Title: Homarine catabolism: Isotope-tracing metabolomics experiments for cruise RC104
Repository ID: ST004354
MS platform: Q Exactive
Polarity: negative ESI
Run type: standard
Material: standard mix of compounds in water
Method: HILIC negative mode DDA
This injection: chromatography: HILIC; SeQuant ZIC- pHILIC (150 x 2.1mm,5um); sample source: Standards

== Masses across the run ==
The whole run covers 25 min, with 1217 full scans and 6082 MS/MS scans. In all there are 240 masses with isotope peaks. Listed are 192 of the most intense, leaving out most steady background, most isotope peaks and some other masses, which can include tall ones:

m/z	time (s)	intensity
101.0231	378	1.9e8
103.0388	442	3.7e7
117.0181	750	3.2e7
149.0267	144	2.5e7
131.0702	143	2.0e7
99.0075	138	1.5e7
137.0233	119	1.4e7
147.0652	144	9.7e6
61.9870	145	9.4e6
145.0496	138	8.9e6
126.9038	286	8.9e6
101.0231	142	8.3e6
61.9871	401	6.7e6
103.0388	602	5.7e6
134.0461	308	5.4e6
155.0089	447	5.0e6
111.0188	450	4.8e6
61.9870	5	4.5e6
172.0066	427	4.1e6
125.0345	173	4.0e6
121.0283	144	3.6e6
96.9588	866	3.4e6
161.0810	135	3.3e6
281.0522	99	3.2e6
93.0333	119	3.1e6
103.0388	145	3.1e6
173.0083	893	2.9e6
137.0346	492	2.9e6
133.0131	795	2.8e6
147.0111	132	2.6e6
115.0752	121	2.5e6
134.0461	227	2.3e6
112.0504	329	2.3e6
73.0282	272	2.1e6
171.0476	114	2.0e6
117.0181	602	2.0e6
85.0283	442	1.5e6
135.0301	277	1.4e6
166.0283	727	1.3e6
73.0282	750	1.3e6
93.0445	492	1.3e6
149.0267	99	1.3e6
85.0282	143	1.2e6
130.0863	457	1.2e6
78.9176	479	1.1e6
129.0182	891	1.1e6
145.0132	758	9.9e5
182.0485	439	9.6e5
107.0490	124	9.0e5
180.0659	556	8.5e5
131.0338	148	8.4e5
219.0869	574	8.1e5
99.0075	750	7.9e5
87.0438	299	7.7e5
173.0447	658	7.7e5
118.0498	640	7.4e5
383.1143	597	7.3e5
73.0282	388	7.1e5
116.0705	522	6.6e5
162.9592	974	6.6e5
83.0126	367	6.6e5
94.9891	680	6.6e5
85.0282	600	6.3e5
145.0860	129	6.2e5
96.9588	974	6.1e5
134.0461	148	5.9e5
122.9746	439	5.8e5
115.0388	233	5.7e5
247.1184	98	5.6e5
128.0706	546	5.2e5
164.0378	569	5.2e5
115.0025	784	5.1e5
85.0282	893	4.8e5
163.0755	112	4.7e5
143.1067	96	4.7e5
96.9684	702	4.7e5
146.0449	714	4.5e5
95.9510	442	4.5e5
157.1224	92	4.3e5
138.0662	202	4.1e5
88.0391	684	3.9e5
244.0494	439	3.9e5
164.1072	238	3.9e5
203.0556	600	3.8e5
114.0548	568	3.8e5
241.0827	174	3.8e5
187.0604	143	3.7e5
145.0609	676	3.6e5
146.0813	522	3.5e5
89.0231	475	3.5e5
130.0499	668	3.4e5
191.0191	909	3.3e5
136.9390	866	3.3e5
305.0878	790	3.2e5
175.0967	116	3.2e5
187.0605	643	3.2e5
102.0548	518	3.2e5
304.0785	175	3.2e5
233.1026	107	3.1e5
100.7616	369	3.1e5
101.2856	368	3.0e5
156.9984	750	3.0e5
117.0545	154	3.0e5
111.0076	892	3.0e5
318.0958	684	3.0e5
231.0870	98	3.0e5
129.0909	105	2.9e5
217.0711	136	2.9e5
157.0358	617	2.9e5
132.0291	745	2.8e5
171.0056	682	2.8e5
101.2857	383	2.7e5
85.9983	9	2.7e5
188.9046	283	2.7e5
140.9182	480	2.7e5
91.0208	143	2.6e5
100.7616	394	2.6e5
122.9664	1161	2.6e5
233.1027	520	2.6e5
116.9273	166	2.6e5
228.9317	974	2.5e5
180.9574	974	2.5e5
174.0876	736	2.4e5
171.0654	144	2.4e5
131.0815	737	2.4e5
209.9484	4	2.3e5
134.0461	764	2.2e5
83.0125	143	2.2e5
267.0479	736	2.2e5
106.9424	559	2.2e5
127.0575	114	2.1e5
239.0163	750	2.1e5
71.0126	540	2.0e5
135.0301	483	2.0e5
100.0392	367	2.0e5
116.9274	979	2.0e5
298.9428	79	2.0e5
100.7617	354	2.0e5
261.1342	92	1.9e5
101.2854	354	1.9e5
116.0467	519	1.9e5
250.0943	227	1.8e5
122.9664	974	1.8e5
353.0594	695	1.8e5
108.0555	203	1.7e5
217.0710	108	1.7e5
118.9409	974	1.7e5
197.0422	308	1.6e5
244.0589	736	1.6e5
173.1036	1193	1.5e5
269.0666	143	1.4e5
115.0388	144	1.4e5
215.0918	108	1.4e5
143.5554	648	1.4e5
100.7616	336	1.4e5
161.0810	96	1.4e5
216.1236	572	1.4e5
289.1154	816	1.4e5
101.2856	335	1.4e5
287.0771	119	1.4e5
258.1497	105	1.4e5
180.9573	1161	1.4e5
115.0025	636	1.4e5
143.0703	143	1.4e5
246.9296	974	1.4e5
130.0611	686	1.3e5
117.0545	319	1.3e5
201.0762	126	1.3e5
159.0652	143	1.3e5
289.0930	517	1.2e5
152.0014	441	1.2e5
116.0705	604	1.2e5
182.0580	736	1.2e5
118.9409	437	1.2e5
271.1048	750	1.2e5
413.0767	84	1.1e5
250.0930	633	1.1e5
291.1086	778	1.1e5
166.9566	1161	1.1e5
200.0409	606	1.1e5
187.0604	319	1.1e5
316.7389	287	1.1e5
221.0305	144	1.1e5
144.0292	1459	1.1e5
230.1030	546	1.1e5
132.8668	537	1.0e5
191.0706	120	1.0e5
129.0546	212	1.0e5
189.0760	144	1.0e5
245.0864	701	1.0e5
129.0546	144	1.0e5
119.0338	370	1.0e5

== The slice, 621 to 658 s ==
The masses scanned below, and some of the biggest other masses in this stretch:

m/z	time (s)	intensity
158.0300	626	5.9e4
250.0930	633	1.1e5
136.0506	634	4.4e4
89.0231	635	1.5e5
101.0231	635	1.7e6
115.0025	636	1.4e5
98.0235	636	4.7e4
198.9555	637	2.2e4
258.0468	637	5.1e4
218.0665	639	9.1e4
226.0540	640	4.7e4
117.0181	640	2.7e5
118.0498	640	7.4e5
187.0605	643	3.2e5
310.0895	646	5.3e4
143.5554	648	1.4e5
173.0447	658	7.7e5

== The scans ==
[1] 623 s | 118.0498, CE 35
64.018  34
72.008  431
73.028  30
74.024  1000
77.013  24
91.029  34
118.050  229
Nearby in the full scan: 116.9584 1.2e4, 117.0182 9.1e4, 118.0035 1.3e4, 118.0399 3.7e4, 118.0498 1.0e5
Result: Ion formula C4H8NO3-; adduct and structure open.
Annotated peaks:
  118.050 C4H8NO3- (precursor)
  74.024 C2H4NO2- (C2H4O lost)
  72.008 C2H2NO2- (C2H6O lost)

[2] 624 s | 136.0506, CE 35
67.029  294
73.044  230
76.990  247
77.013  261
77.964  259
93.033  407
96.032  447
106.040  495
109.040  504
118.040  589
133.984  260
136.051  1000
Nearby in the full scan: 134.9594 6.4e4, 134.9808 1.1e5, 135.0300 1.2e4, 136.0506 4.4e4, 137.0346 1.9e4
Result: Tentative composition C6H6N3O-. This scan alone may not settle the call.
Annotated peaks:
  136.051 C6H6N3O- (precursor)
  118.040 C6H4N3- (H2O lost)
  109.040 C5H5N2O- (HCN lost)
  106.040 C5H4N3- (CH2O lost)
  77.013 C4HN2- (C2H5NO lost)
  67.029 C3H3N2- (C3H3NO lost)

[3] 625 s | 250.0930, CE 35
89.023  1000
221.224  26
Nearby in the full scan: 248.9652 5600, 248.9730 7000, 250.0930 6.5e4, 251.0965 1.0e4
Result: Tentatively Muramic acid, CC(OC1C(N)C(O)OC(CO)C1O)C(=O)O or a related isomer (C9H17NO7, [M-H]-).
Annotated peaks:
  89.023 C3H5O3-

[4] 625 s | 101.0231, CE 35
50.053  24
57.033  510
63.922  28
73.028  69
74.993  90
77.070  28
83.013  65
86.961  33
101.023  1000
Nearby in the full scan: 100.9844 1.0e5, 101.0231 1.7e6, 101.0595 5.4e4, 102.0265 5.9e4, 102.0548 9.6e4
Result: Ion formula C4H5O3-; adduct and structure open.
Annotated peaks:
  101.023 C4H5O3- (precursor)
  83.013 C4H3O2- (H2O lost)
  73.028 C3H5O2- (CO lost)
  57.033 C3H5O- (CO2 lost)

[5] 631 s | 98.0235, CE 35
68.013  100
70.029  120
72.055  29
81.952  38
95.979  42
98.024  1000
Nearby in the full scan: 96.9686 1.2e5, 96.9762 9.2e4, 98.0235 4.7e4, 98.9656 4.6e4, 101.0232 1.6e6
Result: Neutral losses: CO to 70.029, CH2O to 68.013. Small ions: 70.029 C3H4NO-, 68.013 C3H2NO-.

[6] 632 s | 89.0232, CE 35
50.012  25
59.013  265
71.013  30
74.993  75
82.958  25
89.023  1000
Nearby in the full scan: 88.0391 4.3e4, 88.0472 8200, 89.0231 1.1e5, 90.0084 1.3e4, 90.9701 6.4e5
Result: Neutral losses: H2O to 71.013, CH2O to 59.013. Small ions: 71.013 C3H3O2-, 59.013 C2H3O2-.

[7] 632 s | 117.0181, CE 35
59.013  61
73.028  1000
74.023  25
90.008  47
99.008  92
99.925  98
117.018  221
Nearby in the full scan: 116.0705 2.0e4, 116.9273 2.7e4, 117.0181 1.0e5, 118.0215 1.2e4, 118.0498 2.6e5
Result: Ion formula C4H5O4-; adduct and structure open. This scan alone may not settle the call.
Annotated peaks:
  117.018 C4H5O4- (precursor)
  99.008 C4H3O3- (H2O lost)
  73.028 C3H5O2- (CO2 lost)
  59.013 C2H3O2- (C2H2O2 lost)

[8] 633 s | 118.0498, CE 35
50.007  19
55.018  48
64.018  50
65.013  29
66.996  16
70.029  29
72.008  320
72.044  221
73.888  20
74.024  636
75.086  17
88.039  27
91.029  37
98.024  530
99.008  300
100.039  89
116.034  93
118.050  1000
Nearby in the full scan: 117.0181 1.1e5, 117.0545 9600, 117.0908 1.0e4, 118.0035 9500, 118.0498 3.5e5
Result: Ion formula C4H8NO3-; adduct and structure open.
Annotated peaks:
  118.050 C4H8NO3- (precursor)
  100.039 C4H6NO2- (H2O lost)
  88.039 C3H6NO2- (CH2O lost)
  74.024 C2H4NO2- (C2H4O lost)
  72.044 C3H6NO- (CH2O2 lost)
  72.008 C2H2NO2- (C2H6O lost)
  70.029 C3H4NO- (CH4O2 lost)
  64.018 C4H2N- (3 H2O lost)
  55.018 C3H3O- (CH5NO2 lost)

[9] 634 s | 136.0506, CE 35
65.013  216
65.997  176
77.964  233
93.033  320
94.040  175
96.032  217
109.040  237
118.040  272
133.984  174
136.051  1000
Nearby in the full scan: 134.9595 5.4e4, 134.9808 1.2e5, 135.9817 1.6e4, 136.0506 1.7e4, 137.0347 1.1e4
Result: Ion formula C6H6N3O-; adduct and structure open.
Annotated peaks:
  136.051 C6H6N3O- (precursor)
  118.040 C6H4N3- (H2O lost)
  109.040 C5H5N2O- (HCN lost)
  94.040 C4H4N3- (C2H2O lost)
  65.997 C3NO- (C3H6N2 lost)
  65.013 C3HN2- (C3H5NO lost)

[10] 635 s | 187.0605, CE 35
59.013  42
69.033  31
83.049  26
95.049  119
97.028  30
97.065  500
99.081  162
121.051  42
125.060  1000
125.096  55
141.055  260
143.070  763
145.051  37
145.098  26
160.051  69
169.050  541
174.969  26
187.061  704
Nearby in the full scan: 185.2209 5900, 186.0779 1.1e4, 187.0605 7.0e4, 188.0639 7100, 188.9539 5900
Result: Ion formula C8H11O5-; adduct and structure open.
Annotated peaks:
  187.061 C8H11O5- (precursor)
  169.050 C8H9O4- (H2O lost)
  143.070 C7H11O3- (CO2 lost)
  141.055 C7H9O3- (CH2O2 lost)
  125.060 C7H9O2- (CH2O3 lost)
  121.051 C4H9O4- (C4H2O lost)
  99.081 C6H11O- (C2O4 lost)
  97.065 C6H9O- (C2H2O4 lost)
  95.049 C6H7O- (C2H4O4 lost)
  59.013 C2H3O2-

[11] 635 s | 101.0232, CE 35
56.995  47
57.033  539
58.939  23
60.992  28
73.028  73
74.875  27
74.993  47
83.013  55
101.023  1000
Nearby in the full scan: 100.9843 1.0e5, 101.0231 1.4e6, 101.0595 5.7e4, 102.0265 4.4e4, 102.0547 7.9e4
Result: Ion formula C4H5O3-; adduct and structure open.
Annotated peaks:
  101.023 C4H5O3- (precursor)
  83.013 C4H3O2- (H2O lost)
  73.028 C3H5O2- (CO lost)
  60.992 CHO3- (C3H4 lost)
  57.033 C3H5O- (CO2 lost)

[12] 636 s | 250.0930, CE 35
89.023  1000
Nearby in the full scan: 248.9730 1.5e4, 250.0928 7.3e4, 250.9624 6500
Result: Likely formula C9H17NO7 ([M-H]-, ion C9H16NO7-). This scan alone may not settle the call.
Annotated peaks:
  89.023 C3H5O3-

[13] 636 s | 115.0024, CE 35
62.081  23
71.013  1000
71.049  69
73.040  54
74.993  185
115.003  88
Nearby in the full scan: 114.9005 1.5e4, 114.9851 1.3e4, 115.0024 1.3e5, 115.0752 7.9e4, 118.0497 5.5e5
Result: Tentative composition C4H3O4-. May be an in-source fragment.
Annotated peaks:
  115.003 C4H3O4- (precursor)
  71.013 C3H3O2- (CO2 lost)

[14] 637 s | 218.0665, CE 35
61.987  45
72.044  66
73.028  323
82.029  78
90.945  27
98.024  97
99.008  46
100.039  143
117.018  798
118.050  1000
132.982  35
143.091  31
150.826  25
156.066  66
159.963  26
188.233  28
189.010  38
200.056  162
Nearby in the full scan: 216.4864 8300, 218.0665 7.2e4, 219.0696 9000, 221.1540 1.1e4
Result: Likely formula C8H13NO6 ([M-H]-, ion C8H12NO6-). Likely class: Carboxylic acids and derivatives.
Possible structures for C8H13NO6 [M-H]- (probability):
  O-succinyl-homoserine, NC(CCOC(=O)CCC(=O)O)C(=O)O 22%
  none of these 78%
Annotated peaks:
  200.056 C8H10NO5- (H2O lost)
  156.066 C7H10NO3- (CH2O3 lost)
  118.050 C4H8NO3-
  117.018 C4H5O4-
  100.039 C4H6NO2-
  99.008 C4H3O3-
  98.024 C4H4NO2-
  82.029 C4H4NO-
  73.028 C3H5O2-
  72.044 C3H6NO-

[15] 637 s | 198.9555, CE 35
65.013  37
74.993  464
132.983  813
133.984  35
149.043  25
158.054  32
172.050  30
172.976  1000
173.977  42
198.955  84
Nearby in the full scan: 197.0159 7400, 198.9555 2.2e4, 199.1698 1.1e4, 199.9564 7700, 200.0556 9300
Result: Reads as inorganic or metal-containing ion.

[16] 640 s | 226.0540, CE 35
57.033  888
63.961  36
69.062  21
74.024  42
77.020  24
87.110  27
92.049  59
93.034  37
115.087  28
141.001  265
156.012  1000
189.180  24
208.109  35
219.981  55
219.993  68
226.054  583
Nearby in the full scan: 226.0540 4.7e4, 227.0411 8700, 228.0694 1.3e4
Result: Tentatively N-(3-oxobutyl)benzenesulfonamide, CC(=O)CCNS(=O)(=O)c1ccccc1 (C10H13NO3S, [M-H]-). Likely class: Benzene and substituted derivatives.
Possible structures for C10H13NO3S [M-H]- (probability):
  N-(3-oxobutyl)benzenesulfonamide, CC(=O)CCNS(=O)(=O)c1ccccc1 53%
  CC(C=O)CNS(=O)(=O)c1ccccc1 (in silico) 3%
  none of these 44%
Annotated peaks:
  226.054 C10H12NO3S- (precursor)
  156.012 C6H6NO2S- (C4H6O lost)
  141.001 C6H5O2S- (C4H7NO lost)
  92.049 C6H6N-
  74.024 C2H4NO2-
  57.033 C3H5O-

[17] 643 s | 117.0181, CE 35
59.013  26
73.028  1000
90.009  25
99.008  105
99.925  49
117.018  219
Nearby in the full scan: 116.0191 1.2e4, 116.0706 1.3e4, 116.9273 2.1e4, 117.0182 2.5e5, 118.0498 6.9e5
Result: [M-H]- of C4H6O4, probably Succinic acid, O=C(O)CCC(=O)O.
Possible structures for C4H6O4 [M-H]- (probability):
  Succinic acid, O=C(O)CCC(=O)O 72%
  none of these 28%
Annotated peaks:
  117.018 C4H5O4- (precursor)
  99.008 C4H3O3- (H2O lost)
  73.028 C3H5O2- (CO2 lost)

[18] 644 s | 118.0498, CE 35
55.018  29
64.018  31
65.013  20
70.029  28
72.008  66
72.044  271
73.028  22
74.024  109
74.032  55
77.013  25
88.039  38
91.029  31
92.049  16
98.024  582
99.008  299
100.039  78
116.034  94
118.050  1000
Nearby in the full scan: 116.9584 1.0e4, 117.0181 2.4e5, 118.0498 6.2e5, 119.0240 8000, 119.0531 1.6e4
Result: Ion formula C4H8NO3-; adduct and structure open.

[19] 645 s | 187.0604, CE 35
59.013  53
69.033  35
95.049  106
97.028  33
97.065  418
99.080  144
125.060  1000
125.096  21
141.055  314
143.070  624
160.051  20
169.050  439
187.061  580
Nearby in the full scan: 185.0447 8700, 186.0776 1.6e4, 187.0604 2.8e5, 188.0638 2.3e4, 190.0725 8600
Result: Ion formula C8H11O5-; adduct and structure open.
Annotated peaks:
  187.061 C8H11O5- (precursor)
  169.050 C8H9O4- (H2O lost)
  143.070 C7H11O3- (CO2 lost)
  141.055 C7H9O3- (CH2O2 lost)
  125.060 C7H9O2- (CH2O3 lost)
  99.080 C6H11O- (C2O4 lost)
  97.065 C6H9O- (C2H2O4 lost)
  95.049 C6H7O- (C2H4O4 lost)
  59.013 C2H3O2-

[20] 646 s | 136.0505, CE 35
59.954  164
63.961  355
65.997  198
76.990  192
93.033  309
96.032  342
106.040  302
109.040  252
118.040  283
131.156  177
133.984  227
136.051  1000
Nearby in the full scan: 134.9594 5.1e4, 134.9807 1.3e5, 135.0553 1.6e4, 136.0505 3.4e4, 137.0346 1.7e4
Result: Tentative composition C6H6N3O-. This scan alone may not settle the call.

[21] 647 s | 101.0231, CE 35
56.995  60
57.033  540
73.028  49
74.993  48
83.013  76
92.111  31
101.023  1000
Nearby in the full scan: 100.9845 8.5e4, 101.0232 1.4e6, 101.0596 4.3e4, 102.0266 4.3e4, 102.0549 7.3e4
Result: Ion formula C4H5O3-; adduct and structure open.
Annotated peaks:
  101.023 C4H5O3- (precursor)
  83.013 C4H3O2- (H2O lost)
  73.028 C3H5O2- (CO lost)
  57.033 C3H5O- (CO2 lost)

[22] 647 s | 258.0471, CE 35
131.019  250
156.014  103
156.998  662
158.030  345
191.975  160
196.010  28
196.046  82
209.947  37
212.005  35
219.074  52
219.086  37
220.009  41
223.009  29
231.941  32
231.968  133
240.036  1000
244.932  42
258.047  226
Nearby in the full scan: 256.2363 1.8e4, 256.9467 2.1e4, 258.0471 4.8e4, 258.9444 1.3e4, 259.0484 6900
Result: No confident match or formula.

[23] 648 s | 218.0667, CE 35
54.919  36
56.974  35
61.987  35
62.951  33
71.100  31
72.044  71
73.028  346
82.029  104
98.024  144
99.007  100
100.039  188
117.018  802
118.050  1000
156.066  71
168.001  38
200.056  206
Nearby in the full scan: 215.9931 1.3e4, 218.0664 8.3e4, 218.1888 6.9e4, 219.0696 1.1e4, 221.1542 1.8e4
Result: Ion formula C8H12NO6-; adduct and structure open.
Annotated peaks:
  200.056 C8H10NO5- (H2O lost)
  156.066 C7H10NO3- (CH2O3 lost)
  118.050 C4H8NO3-
  117.018 C4H5O4-
  100.039 C4H6NO2-
  99.007 C4H3O3-
  98.024 C4H4NO2-
  82.029 C4H4NO-
  73.028 C3H5O2-
  72.044 C3H6NO-

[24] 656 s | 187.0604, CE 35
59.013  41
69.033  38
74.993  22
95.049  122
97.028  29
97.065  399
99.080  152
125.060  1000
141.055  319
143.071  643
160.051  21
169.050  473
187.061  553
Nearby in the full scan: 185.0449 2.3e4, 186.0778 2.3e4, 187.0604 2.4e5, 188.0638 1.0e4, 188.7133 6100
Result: Ion formula C8H11O5-; adduct and structure open.
Annotated peaks:
  187.061 C8H11O5- (precursor)
  169.050 C8H9O4- (H2O lost)
  143.071 C7H11O3- (CO2 lost)
  141.055 C7H9O3- (CH2O2 lost)
  125.060 C7H9O2- (CH2O3 lost)
  99.080 C6H11O- (C2O4 lost)
  97.065 C6H9O- (C2H2O4 lost)
  95.049 C6H7O- (C2H4O4 lost)
  59.013 C2H3O2-

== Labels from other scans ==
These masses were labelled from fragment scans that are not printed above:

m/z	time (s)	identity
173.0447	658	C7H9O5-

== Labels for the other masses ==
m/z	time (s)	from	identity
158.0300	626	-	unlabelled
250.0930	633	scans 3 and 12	tentatively Muramic acid or an isomer, C9H17NO7 [M-H]-
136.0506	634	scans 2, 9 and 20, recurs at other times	tentatively C6H6N3O- (perhaps background, or a peak's tail)
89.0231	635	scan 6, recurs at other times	unlabelled (perhaps background, or a peak's tail)
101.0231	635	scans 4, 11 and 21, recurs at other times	C4H5O3- (perhaps background, or a peak's tail)
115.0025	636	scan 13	tentatively C4H3O4-
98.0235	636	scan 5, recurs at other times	unlabelled (perhaps background, or a peak's tail)
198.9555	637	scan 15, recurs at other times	probably an inorganic or metal-containing ion (perhaps background, or a peak's tail)
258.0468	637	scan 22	unlabelled
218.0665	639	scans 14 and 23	probably C8H13NO6 [M-H]-
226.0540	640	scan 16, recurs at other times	tentatively N-(3-oxobutyl)benzenesulfonamide, C10H13NO3S [M-H]- (perhaps background, or a peak's tail)
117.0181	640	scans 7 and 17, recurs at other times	likely Succinic acid, C4H6O4 [M-H]- (perhaps background, or a peak's tail)
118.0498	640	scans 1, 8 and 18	C4H8NO3-
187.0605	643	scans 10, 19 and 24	C8H11O5-
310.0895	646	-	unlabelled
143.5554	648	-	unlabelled